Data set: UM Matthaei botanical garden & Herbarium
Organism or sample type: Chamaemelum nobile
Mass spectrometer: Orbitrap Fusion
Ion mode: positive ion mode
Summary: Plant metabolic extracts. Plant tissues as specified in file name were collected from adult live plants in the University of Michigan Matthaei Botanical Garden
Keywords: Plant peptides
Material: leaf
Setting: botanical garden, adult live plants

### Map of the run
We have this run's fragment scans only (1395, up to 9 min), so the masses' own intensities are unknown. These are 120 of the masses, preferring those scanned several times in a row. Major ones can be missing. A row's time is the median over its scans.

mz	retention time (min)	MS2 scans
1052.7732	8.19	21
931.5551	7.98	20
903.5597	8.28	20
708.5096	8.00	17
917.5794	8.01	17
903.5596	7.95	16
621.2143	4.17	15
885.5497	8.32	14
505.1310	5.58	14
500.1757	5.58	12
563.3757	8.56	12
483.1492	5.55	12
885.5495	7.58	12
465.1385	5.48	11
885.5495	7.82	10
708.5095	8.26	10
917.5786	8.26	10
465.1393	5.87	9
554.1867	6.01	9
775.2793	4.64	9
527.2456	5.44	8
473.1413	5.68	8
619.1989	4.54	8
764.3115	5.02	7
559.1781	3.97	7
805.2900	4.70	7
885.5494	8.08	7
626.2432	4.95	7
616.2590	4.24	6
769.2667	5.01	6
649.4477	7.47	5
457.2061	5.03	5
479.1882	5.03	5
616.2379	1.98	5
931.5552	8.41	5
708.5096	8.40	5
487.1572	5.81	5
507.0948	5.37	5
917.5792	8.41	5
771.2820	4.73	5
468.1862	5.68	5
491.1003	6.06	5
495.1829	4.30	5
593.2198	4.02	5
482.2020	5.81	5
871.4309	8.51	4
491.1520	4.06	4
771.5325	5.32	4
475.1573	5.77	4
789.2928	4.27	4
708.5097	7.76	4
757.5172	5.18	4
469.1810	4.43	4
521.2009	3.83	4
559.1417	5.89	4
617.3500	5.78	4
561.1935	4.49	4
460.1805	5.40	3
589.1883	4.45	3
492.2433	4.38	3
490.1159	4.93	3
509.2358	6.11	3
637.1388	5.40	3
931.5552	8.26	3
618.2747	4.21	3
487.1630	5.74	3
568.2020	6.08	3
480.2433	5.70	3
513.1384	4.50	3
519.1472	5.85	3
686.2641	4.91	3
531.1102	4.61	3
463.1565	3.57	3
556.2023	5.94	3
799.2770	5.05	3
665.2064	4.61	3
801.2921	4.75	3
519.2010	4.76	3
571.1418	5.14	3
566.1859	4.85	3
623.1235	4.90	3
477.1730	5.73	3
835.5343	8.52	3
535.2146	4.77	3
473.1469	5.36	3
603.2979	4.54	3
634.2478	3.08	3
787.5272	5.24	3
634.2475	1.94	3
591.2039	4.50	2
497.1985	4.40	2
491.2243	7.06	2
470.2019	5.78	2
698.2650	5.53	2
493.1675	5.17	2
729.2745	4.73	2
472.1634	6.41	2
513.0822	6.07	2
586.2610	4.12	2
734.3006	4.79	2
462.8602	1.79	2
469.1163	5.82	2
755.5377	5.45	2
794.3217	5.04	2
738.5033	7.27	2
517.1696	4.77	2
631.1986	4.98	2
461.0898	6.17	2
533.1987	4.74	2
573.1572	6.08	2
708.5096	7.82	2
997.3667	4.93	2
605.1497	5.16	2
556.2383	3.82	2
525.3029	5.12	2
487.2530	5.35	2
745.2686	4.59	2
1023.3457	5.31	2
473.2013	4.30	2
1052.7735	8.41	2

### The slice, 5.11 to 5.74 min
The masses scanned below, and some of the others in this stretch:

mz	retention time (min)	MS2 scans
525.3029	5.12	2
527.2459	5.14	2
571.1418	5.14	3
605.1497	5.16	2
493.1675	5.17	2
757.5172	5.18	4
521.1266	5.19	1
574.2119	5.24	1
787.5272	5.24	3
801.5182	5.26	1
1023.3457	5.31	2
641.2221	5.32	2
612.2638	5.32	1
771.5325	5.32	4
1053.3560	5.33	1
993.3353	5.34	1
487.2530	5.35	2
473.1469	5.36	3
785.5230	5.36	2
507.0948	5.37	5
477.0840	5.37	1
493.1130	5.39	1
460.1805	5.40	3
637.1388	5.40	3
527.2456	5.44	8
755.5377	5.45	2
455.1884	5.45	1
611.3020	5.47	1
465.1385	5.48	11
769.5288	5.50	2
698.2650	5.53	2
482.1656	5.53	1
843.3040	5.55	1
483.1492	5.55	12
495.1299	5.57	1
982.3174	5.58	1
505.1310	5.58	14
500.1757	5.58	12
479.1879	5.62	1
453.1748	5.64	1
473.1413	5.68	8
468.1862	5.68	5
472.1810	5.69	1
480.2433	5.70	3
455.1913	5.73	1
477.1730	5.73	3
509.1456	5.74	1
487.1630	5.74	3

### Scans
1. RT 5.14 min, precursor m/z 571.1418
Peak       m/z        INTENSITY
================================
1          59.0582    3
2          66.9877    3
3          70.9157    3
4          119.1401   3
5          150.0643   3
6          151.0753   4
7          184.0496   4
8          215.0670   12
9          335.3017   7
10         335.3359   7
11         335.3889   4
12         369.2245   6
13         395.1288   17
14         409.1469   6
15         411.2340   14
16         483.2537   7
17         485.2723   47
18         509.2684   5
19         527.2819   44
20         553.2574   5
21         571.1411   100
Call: The ion is C26H28NaO13+. This scan alone may not settle the call.

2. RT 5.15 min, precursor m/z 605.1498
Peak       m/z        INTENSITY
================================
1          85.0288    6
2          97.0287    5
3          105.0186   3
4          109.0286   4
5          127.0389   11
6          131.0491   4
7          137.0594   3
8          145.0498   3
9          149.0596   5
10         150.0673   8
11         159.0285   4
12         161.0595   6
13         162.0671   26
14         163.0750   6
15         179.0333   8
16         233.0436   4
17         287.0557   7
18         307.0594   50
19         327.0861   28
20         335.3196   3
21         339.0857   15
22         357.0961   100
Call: Likely formula C28H28O15 ([M+H]+, ion C28H29O15+). Estimated probability 0.85. Class: Coumarinolignans.
Annotated peaks:
- 85.0288 C4H5O2+
- 97.0287 C5H5O2+
- 109.0286 C6H5O2+
- 127.0389 C6H7O3+
- 149.0596 C9H9O2+
- 161.0595 C10H9O2+
- 162.0671 C10H10O2+•
- 163.0750 C10H11O2+
- 179.0333 C9H7O4+
- 287.0557 C15H11O6+
- 307.0594 C18H11O5+
- 327.0861 C18H15O6+
- 339.0857 C19H15O6+
- 357.0961 C19H17O7+

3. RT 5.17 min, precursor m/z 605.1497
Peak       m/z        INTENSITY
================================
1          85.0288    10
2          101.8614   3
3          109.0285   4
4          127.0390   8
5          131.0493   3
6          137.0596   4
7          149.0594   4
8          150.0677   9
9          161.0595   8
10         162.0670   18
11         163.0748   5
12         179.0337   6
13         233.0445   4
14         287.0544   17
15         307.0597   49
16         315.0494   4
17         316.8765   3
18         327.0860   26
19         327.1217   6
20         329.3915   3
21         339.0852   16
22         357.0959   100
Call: Likely formula C28H28O15 ([M+H]+, ion C28H29O15+). Estimated probability 0.86. Class: Coumarinolignans.
Annotated peaks:
- 85.0288 C4H5O2+
- 127.0390 C6H7O3+
- 137.0596 C8H9O2+
- 149.0594 C9H9O2+
- 161.0595 C10H9O2+
- 162.0670 C10H10O2+•
- 163.0748 C10H11O2+
- 179.0337 C9H7O4+
- 287.0544 C15H11O6+
- 307.0597 C18H11O5+
- 315.0494 C16H11O7+
- 327.0860 C18H15O6+
- 327.1217 C19H19O5+
- 339.0852 C19H15O6+
- 357.0959 C19H17O7+

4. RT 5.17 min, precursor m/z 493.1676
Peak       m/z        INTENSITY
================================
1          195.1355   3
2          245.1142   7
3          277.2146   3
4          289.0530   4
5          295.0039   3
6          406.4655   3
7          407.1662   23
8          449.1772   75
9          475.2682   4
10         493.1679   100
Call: Likely formula C22H30O11 ([M+Na]+, ion C22H30NaO11+). Estimated probability 0.95.
Annotated peaks:
- 245.1142 C13H18NaO3+
- 289.0530 C9H14NaO9+
- 407.1662 C19H28NaO8+ (loss of C3H2O3)
- 449.1772 C21H30NaO9+ (loss of CO2)
- 493.1679 precursor

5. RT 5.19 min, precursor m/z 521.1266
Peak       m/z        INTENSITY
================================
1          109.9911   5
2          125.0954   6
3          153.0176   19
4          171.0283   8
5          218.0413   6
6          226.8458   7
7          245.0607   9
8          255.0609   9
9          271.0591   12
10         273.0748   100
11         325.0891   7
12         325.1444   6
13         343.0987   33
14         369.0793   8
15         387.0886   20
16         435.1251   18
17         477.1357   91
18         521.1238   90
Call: Best ion formula, uncertain: C22H26NaO13+. Estimated probability 0.73.
Annotated peaks:
- 125.0954 C8H13O+
- 153.0176 C7H5O4+
- 171.0283 C7H7O5+
- 245.0607 C17H9O2+
- 325.0891 C13H18NaO8+ (loss of C9H8O5)
- 325.1444 C20H21O4+ (loss of C2H5NaO9)
- 343.0987 C13H20NaO9+ (loss of C9H6O4)
- 369.0793 C14H18NaO10+ (loss of C8H8O3)
- 387.0886 C14H20NaO11+ (loss of C8H6O2)
- 435.1251 C19H24NaO10+ (loss of C3H2O3)
- 477.1357 C21H26NaO11+ (loss of CO2)
- 521.1238 precursor

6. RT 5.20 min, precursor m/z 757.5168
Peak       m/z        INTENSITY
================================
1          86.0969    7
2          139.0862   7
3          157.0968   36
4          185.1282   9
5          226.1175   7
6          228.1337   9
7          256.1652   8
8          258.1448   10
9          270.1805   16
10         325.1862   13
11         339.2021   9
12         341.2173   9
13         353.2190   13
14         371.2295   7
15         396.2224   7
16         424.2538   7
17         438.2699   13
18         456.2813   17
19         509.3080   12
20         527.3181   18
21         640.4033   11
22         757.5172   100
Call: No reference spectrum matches. No confident formula. Fragments with one fitting formula: 86.0969 C5H12N+.

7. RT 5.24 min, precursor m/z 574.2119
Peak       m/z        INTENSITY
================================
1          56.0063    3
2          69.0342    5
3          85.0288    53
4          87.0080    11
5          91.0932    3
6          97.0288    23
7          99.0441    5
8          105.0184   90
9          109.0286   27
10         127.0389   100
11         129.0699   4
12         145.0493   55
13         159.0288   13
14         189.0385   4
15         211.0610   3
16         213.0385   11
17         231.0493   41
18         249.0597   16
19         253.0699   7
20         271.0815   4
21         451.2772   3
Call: Likely formula C25H32O14 ([M+NH4]+, ion C25H36NO14+). Estimated probability 0.99.
Annotated peaks:
- 69.0342 C4H5O+
- 85.0288 C4H5O2+
- 87.0080 C3H3O3+
- 97.0288 C5H5O2+
- 99.0441 C5H7O2+
- 105.0184 C3H5O4+
- 109.0286 C6H5O2+
- 127.0389 C6H7O3+
- 145.0493 C6H9O4+
- 159.0288 C6H7O5+
- 213.0385 C9H9O6+
- 231.0493 C9H11O7+
- 249.0597 C9H13O8+
- 253.0699 C12H13O6+

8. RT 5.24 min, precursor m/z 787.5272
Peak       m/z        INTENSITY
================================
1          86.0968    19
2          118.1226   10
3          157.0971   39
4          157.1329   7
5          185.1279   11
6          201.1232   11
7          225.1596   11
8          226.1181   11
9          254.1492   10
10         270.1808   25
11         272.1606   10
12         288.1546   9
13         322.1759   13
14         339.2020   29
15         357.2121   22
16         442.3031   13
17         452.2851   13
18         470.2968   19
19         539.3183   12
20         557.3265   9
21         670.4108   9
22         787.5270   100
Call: Likely formula C37H70N8O10 ([M+H]+, ion C37H71N8O10+). Estimated probability 0.73.
Annotated peaks:
- 86.0968 C5H12N+
- 118.1226 C6H16NO+
- 157.0971 C7H13N2O2+
- 157.1329 C8H17N2O+
- 185.1279 C9H17N2O2+
- 201.1232 C9H17N2O3+
- 225.1596 C12H21N2O2+
- 226.1181 C10H16N3O3+
- 254.1492 C12H20N3O3+
- 270.1808 C13H24N3O3+
- 272.1606 C12H22N3O4+
- 322.1759 C16H24N3O4+
- 539.3183 C25H43N6O7+
- 557.3265 C20H45N8O10+
- 670.4108 C31H56N7O9+ (loss of C6H15NO)
- 787.5270 precursor

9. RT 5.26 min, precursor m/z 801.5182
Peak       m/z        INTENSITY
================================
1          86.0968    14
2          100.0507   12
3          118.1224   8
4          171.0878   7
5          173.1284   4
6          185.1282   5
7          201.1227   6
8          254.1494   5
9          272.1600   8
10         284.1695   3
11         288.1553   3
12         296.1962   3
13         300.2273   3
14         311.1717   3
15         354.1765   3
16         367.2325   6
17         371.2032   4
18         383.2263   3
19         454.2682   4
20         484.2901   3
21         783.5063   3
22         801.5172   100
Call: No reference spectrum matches. No confident formula. Neutral losses: H2O to 783.5063. Fragments with one fitting formula: 171.0878 C6H11N4O2+, 118.1224 C6H16NO+, 100.0507 C3H6N3O+, 86.0968 C5H12N+.

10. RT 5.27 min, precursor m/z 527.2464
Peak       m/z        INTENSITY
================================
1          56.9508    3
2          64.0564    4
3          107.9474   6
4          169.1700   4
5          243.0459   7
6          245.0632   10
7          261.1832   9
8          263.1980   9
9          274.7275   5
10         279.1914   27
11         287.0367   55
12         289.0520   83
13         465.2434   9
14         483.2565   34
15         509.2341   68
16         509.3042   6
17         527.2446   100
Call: Likely formula C24H40O11 ([M+Na]+, ion C24H40NaO11+). Estimated probability 0.85.
Annotated peaks:
- 245.0632 C8H14NaO7+
- 261.1832 C15H26NaO2+
- 263.1980 C15H28NaO2+
- 287.0367 C9H12NaO9+
- 289.0520 C9H14NaO9+
- 483.2565 C23H40NaO9+ (loss of CO2)
- 509.2341 C24H38NaO10+ (loss of H2O)
- 527.2446 precursor

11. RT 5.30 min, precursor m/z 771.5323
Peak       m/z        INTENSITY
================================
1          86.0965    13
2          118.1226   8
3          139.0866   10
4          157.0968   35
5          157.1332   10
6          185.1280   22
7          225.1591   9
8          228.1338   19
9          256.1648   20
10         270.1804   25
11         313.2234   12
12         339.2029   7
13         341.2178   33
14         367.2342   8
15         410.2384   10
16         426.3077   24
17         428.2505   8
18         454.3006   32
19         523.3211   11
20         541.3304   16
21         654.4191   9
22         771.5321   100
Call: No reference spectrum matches. No confident formula. Fragments with one fitting formula: 118.1226 C6H16NO+, 86.0965 C5H12N+.

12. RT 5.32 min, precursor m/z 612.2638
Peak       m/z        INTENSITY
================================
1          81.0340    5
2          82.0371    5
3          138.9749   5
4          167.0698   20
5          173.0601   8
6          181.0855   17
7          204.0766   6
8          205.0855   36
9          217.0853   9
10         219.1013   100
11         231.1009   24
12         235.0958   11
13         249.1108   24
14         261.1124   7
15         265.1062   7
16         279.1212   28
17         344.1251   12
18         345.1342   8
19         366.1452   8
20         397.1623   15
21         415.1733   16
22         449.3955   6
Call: Tentatively COc1cc(C2OCC3C(c4cc(OC)c(OC5OC(CO)C(O)C(O)C5O)c(OC)c4)OCC23)cc(OC)c1OC or a related isomer (C29H38O13, [M+NH4]+). Estimated probability 0.50. Class: Lignan glycosides.
Chance of each structure for C29H38O13 [M+NH4]+:
- COc1cc(C2OCC3C(c4cc(OC)c(OC5OC(CO)C(O)C(O)C5O)c(OC)c4)OCC23)cc(OC)c1OC: 18%
- COc1cc(C2OCC3C(c4cc(OC)c(OC)c(OC5OC(CO)C(O)C(O)C5O)c4)OCC23)cc(OC)c1OC (in silico): 3%
- not listed: 79%
Annotated peaks:
- 81.0340 C5H5O+
- 167.0698 C9H11O3+
- 173.0601 C11H9O2+
- 181.0855 C10H13O3+
- 205.0855 C12H13O3+
- 217.0853 C13H13O3+
- 219.1013 C13H15O3+
- 231.1009 C14H15O3+
- 235.0958 C13H15O4+
- 261.1124 C15H17O4+
- 265.1062 C14H17O5+
- 344.1251 C19H20O6+•
- 345.1342 C19H21O6+

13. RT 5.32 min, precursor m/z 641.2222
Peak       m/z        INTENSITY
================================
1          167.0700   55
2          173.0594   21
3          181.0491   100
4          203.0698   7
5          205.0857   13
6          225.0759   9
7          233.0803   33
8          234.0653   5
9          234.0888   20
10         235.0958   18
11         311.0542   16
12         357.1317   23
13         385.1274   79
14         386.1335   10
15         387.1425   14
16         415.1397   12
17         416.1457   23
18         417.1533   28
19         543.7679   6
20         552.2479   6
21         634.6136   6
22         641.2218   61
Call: Best ion formula, uncertain: C33H37O13+. Estimated probability 0.53.
Annotated peaks:
- 167.0700 C9H11O3+
- 173.0594 C11H9O2+
- 181.0491 C9H9O4+
- 203.0698 C12H11O3+
- 205.0857 C12H13O3+
- 225.0759 C11H13O5+
- 233.0803 C13H13O4+
- 234.0888 C13H14O4+•
- 235.0958 C13H15O4+
- 311.0542 C17H11O6+
- 385.1274 C21H21O7+
- 387.1425 C21H23O7+
- 415.1397 C22H23O8+
- 416.1457 C22H24O8+•
- 417.1533 C22H25O8+
- 641.2218 precursor

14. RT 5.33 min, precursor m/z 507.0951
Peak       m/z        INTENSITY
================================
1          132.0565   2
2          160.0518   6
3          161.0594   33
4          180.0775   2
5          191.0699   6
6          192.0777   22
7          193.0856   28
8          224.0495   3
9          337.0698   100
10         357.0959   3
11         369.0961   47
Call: Likely formula C23H22O11S ([M+H]+, ion C23H23O11S+). Estimated probability 0.78.
Annotated peaks:
- 161.0594 C10H9O2+
- 191.0699 C11H11O3+
- 192.0777 C11H12O3+•
- 193.0856 C11H13O3+
- 337.0698 C19H13O6+ (loss of C4H10O5S)
- 369.0961 C20H17O7+ (loss of C3H6O4S)

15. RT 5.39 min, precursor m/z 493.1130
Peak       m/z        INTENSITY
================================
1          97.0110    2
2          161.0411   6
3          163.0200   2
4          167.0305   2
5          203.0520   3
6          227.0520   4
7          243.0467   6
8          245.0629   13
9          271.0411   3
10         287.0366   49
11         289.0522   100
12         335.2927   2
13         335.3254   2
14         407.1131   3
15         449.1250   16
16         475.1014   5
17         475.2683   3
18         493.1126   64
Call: Level 4: C18H16F3N10O2S+.
Annotated peaks:
- 161.0411 C7H7F2O2+
- 449.1250 C17H16F3N10S+ (loss of CO2)
- 475.1014 C18H14F3N10OS+ (loss of H2O)
- 493.1126 precursor

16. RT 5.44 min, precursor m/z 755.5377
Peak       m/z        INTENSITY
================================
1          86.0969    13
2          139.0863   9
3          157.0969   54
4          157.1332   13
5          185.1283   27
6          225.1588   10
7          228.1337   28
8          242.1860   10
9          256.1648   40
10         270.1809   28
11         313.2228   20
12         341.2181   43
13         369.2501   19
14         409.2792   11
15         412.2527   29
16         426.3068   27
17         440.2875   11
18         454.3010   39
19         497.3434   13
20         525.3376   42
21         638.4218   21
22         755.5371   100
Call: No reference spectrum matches. No confident formula. Fragments with one fitting formula: 86.0969 C5H12N+.

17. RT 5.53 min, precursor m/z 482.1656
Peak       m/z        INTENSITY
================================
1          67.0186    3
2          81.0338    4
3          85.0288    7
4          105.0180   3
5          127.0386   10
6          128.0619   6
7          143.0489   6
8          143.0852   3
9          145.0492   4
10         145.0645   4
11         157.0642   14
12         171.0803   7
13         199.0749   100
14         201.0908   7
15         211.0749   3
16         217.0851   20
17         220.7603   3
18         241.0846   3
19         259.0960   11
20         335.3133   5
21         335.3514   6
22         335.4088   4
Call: Likely formula C22H24O11 ([M+NH4]+, ion C22H28NO11+). Estimated probability 0.98.
Annotated peaks:
- 85.0288 C4H5O2+
- 127.0386 C6H7O3+
- 143.0489 C10H7O+
- 157.0642 C11H9O+
- 171.0803 C12H11O+
- 199.0749 C13H11O2+
- 201.0908 C13H13O2+
- 217.0851 C13H13O3+
- 259.0960 C15H15O4+

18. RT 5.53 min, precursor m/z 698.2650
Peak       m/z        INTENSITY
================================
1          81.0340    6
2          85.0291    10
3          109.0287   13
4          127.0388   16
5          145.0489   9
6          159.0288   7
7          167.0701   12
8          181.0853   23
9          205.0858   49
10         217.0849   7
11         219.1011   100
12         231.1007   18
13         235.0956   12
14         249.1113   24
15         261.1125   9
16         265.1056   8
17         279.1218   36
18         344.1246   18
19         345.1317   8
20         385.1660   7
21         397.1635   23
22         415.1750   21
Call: Likely formula C32H40O16 ([M+NH4]+, ion C32H44NO16+). Estimated probability 1.00.
Annotated peaks:
- 81.0340 C5H5O+
- 85.0291 C4H5O2+
- 109.0287 C6H5O2+
- 127.0388 C6H7O3+
- 145.0489 C6H9O4+
- 159.0288 C6H7O5+
- 167.0701 C9H11O3+
- 181.0853 C10H13O3+
- 205.0858 C12H13O3+
- 219.1011 C13H15O3+
- 231.1007 C14H15O3+
- 235.0956 C13H15O4+
- 249.1113 C14H17O4+
- 261.1125 C15H17O4+
- 279.1218 C15H19O5+
- 344.1246 C19H20O6+•
- 385.1660 C22H25O6+
- 397.1635 C23H25O6+
- 415.1750 C23H27O7+

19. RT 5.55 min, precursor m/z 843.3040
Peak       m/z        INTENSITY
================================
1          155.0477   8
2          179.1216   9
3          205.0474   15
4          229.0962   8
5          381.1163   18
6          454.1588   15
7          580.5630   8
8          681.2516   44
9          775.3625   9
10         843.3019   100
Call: Likely formula C40H52O18 ([M+Na]+, ion C40H52NaO18+). This ion alone may not settle the call. Estimated probability 0.75.
Annotated peaks:
- 155.0477 C9H8NaO+
- 205.0474 C9H10NaO4+
- 381.1163 C16H22NaO9+
- 681.2516 C34H42NaO13+ (loss of C6H10O5)
- 843.3019 precursor

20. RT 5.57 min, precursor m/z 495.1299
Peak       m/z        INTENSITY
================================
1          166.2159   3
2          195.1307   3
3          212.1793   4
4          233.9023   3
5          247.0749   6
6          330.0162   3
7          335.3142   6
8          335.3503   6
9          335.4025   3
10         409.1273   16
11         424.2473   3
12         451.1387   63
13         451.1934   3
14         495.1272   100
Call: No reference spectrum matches. Candidate ion formulas, none certain: C26H23O10+, score 0.38. Neutral losses: CO2 to 451.1387.

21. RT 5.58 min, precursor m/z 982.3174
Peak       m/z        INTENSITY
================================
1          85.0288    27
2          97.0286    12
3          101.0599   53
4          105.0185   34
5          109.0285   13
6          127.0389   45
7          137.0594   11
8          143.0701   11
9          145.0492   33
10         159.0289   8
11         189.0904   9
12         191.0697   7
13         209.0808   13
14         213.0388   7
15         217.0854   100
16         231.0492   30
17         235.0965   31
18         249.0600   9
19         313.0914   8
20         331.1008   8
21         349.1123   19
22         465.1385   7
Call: Best ion formula, uncertain: C44H56NO24+. This ion alone may not settle the call. Estimated probability 0.65.
Annotated peaks:
- 85.0288 C4H5O2+
- 97.0286 C5H5O2+
- 101.0599 C5H9O2+
- 105.0185 C3H5O4+
- 109.0285 C6H5O2+
- 127.0389 C6H7O3+
- 137.0594 C8H9O2+
- 143.0701 C7H11O3+
- 145.0492 C6H9O4+
- 159.0289 C6H7O5+
- 189.0904 C12H13O2+
- 191.0697 C11H11O3+
- 209.0808 C11H13O4+
- 213.0388 C9H9O6+
- 217.0854 C13H13O3+
- 231.0492 C9H11O7+
- 235.0965 C13H15O4+
- 249.0600 C9H13O8+
- 313.0914 C14H17O8+
- 349.1123 C14H21O10+
- 465.1385 C22H25O11+

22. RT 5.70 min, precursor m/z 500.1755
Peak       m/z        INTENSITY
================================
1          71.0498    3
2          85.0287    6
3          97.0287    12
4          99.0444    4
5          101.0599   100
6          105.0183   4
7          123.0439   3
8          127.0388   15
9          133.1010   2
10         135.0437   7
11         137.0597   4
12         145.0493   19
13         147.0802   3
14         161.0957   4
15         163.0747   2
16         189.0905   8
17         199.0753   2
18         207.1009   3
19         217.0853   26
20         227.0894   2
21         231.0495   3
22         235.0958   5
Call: Likely formula C22H26O12 ([M+NH4]+, ion C22H30NO12+). Estimated probability 0.97.
Annotated peaks:
- 85.0287 C4H5O2+
- 97.0287 C5H5O2+
- 101.0599 C5H9O2+
- 105.0183 C3H5O4+
- 127.0388 C6H7O3+
- 135.0437 C8H7O2+
- 137.0597 C8H9O2+
- 145.0493 C6H9O4+
- 161.0957 C11H13O+
- 189.0905 C12H13O2+
- 217.0853 C13H13O3+
- 235.0958 C13H15O4+

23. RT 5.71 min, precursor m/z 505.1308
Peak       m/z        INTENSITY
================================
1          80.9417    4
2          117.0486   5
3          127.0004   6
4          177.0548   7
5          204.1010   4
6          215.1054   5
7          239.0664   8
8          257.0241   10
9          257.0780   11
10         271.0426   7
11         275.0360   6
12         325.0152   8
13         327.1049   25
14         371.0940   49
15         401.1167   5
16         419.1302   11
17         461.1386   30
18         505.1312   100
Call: Comes out with scan 22, and together they fit one molecule, C22H26O12, as [M+NH4]+ there and [M+Na]+ here. That would make the ion C22H26NaO12+.
Annotated peaks:
- 127.0004 C3H4NaO4+
- 177.0548 C10H9O3+
- 215.1054 C12H16NaO2+
- 257.0780 C13H14NaO4+
- 271.0426 C9H12NaO8+
- 325.0152 C11H10NaO10+ (loss of C11H16O2)
- 327.1049 C13H20NaO8+ (loss of C9H6O4)
- 371.0940 C14H20NaO10+ (loss of C8H6O2)
- 419.1302 C19H24NaO9+ (loss of C3H2O3)
- 505.1312 precursor

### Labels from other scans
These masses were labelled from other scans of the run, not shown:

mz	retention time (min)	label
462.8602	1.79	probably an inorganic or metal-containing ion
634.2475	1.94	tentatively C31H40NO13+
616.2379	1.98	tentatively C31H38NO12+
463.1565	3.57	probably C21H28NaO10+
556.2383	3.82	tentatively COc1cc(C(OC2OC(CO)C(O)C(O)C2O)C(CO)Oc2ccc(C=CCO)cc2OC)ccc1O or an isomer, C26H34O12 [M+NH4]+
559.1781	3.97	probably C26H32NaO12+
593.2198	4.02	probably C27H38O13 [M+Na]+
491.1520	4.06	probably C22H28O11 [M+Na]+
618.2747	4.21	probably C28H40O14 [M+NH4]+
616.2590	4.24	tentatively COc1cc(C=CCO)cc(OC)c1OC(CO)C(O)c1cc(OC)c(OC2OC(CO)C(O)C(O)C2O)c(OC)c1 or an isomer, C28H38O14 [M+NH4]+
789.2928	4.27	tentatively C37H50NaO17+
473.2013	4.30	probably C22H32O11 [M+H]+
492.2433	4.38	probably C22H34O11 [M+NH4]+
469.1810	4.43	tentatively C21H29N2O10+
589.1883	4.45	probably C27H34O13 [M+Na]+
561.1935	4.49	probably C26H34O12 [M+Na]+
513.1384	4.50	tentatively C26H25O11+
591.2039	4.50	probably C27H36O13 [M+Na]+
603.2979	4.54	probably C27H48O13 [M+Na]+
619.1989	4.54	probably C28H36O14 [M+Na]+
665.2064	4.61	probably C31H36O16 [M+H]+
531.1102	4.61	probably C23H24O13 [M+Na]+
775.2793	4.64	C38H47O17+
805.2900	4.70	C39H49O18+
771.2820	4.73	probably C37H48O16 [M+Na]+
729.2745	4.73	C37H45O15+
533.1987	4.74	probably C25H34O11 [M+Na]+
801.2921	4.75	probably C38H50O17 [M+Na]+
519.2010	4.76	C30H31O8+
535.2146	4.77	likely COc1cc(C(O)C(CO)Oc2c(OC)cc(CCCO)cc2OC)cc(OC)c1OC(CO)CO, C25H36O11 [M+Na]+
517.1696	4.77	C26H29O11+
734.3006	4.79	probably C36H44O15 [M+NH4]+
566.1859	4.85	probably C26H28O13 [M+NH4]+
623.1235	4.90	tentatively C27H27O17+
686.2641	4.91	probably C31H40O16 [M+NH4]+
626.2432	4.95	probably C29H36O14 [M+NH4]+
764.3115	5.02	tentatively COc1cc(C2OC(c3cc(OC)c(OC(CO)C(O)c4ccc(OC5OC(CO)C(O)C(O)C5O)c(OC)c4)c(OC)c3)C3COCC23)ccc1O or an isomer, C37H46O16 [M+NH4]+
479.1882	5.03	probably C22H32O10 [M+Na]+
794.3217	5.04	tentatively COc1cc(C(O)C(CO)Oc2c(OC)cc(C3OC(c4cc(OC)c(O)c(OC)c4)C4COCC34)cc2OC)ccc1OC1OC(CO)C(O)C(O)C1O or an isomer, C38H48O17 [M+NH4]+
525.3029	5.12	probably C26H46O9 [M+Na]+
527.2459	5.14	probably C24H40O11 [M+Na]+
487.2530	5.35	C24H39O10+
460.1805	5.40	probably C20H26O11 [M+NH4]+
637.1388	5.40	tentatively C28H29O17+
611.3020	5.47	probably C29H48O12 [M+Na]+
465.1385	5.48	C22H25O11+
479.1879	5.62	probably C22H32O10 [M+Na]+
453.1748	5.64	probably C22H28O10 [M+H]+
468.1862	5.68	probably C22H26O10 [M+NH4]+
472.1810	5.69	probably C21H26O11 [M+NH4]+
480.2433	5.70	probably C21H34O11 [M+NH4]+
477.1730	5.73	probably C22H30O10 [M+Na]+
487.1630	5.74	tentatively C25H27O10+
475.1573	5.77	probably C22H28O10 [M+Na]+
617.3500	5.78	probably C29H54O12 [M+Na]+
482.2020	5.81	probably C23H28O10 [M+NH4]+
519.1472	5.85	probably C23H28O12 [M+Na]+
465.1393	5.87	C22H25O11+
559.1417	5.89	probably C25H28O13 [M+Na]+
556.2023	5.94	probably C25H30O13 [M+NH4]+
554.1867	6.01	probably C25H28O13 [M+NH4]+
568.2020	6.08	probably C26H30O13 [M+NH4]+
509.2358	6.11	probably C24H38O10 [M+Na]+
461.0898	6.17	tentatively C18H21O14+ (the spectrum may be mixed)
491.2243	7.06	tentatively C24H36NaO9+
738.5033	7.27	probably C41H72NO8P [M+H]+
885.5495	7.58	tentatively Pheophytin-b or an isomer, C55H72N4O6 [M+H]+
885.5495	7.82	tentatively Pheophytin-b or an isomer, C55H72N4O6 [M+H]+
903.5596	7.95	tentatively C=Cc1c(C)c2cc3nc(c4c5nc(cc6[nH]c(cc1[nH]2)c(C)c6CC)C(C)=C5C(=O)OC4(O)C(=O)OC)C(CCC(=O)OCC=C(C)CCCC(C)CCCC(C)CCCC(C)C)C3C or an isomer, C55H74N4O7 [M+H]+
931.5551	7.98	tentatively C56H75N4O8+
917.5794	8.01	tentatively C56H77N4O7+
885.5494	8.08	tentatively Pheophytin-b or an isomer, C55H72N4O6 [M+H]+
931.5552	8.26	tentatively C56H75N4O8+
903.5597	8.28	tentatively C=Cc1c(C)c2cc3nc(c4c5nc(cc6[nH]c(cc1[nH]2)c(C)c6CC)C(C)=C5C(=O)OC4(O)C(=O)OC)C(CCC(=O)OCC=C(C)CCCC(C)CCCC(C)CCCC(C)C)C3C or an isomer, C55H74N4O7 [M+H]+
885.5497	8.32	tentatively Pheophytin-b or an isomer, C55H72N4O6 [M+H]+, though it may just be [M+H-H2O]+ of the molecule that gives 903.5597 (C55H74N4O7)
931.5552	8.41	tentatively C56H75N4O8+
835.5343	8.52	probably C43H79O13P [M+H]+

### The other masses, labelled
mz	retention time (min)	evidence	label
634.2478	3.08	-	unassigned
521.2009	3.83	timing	probably [M+H-H2O]+ of the molecule that gives 556.2383 (C26H34O12)
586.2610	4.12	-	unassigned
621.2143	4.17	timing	probably [M+Na]+ of the molecule that gives 616.2590 (C28H38O14)
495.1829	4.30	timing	probably [M+Na]+ of the molecule that gives 473.2013 (C22H32O11)
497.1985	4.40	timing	probably [M+Na]+ of the molecule that gives 492.2433 (C22H34O11)
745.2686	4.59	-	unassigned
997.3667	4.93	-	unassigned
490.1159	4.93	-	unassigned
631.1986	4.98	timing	probably [M+Na]+ of the molecule that gives 626.2432 (C29H36O14)
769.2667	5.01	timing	probably [M+Na]+ of the molecule that gives 764.3115 (C37H46O16)
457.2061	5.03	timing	probably [M+H]+ of the molecule that gives 479.1882 (C22H32O10)
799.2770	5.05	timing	probably [M+Na]+ of the molecule that gives 794.3217 (C38H48O17)
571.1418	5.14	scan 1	probably C26H28NaO13+
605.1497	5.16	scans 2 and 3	probably C28H28O15 [M+H]+
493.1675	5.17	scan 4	probably C22H30O11 [M+Na]+
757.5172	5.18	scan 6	unassigned
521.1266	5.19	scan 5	tentatively C22H26NaO13+
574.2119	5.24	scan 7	probably C25H32O14 [M+NH4]+
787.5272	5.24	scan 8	probably C37H70N8O10 [M+H]+
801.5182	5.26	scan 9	unassigned
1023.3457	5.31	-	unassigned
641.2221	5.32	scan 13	tentatively C33H37O13+
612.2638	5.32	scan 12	tentatively COc1cc(C2OCC3C(c4cc(OC)c(OC5OC(CO)C(O)C(O)C5O)c(OC)c4)OCC23)cc(OC)c1OC or an isomer, C29H38O13 [M+NH4]+
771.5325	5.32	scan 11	unassigned
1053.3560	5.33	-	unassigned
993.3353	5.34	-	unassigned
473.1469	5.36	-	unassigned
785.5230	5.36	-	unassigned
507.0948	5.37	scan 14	probably C23H22O11S [M+H]+
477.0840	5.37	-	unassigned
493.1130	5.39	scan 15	C18H16F3N10O2S+
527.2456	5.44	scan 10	probably C24H40O11 [M+Na]+
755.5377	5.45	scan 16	unassigned
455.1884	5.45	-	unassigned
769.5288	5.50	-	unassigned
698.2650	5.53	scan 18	probably C32H40O16 [M+NH4]+
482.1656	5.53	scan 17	probably C22H24O11 [M+NH4]+
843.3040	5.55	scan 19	probably C40H52O18 [M+Na]+
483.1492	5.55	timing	probably [M+H]+ of the molecule that gives 500.1757 (C22H26O12)
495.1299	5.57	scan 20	unassigned
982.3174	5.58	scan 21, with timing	probably [2M+NH4]+ of the molecule that gives 500.1757 (C22H26O12)
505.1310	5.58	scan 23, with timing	probably [M+Na]+ of the molecule that gives 500.1757 (C22H26O12)
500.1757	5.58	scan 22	probably C22H26O12 [M+NH4]+
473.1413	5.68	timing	probably [M+Na]+ of the molecule that gives 468.1862 (C22H26O10)
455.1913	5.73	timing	probably [M+H]+ of the molecule that gives 477.1730 (C22H30O10)
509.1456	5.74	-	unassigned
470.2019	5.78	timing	probably [M+NH4]+ of the molecule that gives 475.1573 (C22H28O10)
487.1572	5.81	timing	probably [M+Na]+ of the molecule that gives 482.2020 (C23H28O10)
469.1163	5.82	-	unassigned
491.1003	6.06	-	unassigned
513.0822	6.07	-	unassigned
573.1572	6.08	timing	probably [M+Na]+ of the molecule that gives 568.2020 (C26H30O13)
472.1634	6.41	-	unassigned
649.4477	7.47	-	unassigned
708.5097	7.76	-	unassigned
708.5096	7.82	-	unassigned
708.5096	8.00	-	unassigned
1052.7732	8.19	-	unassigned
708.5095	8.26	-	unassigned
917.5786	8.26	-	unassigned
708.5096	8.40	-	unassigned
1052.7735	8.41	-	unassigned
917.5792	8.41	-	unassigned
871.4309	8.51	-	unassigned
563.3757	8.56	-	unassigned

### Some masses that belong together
- At 3.82 min, 2 masses probably come from one molecule, tentatively COc1cc(C(OC2OC(CO)C(O)C(O)C2O)C(CO)Oc2ccc(C=CCO)cc2OC)ccc1O or an isomer (C26H34O12): 556.2383 [M+NH4]+ and 521.2009 [M+H-H2O]+.
- At 4.24 min, 2 masses probably come from one molecule, tentatively COc1cc(C=CCO)cc(OC)c1OC(CO)C(O)c1cc(OC)c(OC2OC(CO)C(O)C(O)C2O)c(OC)c1 or an isomer (C28H38O14): 616.2590 [M+NH4]+ and 621.2143 [M+Na]+.
- At 4.30 min, 2 masses probably come from one molecule, C22H32O11: 473.2013 [M+H]+ and 495.1829 [M+Na]+.
- At 4.38 min, 2 masses probably come from one molecule, C22H34O11: 492.2433 [M+NH4]+ and 497.1985 [M+Na]+.
- At 4.95 min, 2 masses probably come from one molecule, C29H36O14: 626.2432 [M+NH4]+ and 631.1986 [M+Na]+.
- At 5.02 min, 2 masses probably come from one molecule, tentatively COc1cc(C2OC(c3cc(OC)c(OC(CO)C(O)c4ccc(OC5OC(CO)C(O)C(O)C5O)c(OC)c4)c(OC)c3)C3COCC23)ccc1O or an isomer (C37H46O16): 764.3115 [M+NH4]+ and 769.2667 [M+Na]+.
- At 5.03 min, 2 masses probably come from one molecule, C22H32O10: 479.1882 [M+Na]+ and 457.2061 [M+H]+.
- At 5.04 min, 2 masses probably come from one molecule, tentatively COc1cc(C(O)C(CO)Oc2c(OC)cc(C3OC(c4cc(OC)c(O)c(OC)c4)C4COCC34)cc2OC)ccc1OC1OC(CO)C(O)C(O)C1O or an isomer (C38H48O17): 794.3217 [M+NH4]+ and 799.2770 [M+Na]+.
- At 5.58 min, 4 masses probably come from one molecule, C22H26O12: 500.1757 [M+NH4]+, 483.1492 [M+H]+, 505.1310 [M+Na]+ and 982.3174 [2M+NH4]+.
- At 5.68 min, 2 masses probably come from one molecule, C22H26O10: 468.1862 [M+NH4]+ and 473.1413 [M+Na]+.
- At 5.73 min, 2 masses probably come from one molecule, C22H30O10: 477.1730 [M+Na]+ and 455.1913 [M+H]+.
- At 5.77 min, 2 masses probably come from one molecule, C22H28O10: 475.1573 [M+Na]+ and 470.2019 [M+NH4]+.
- At 5.81 min, 2 masses probably come from one molecule, C23H28O10: 482.2020 [M+NH4]+ and 487.1572 [M+Na]+.
- At 6.08 min, 2 masses probably come from one molecule, C26H30O13: 568.2020 [M+NH4]+ and 573.1572 [M+Na]+.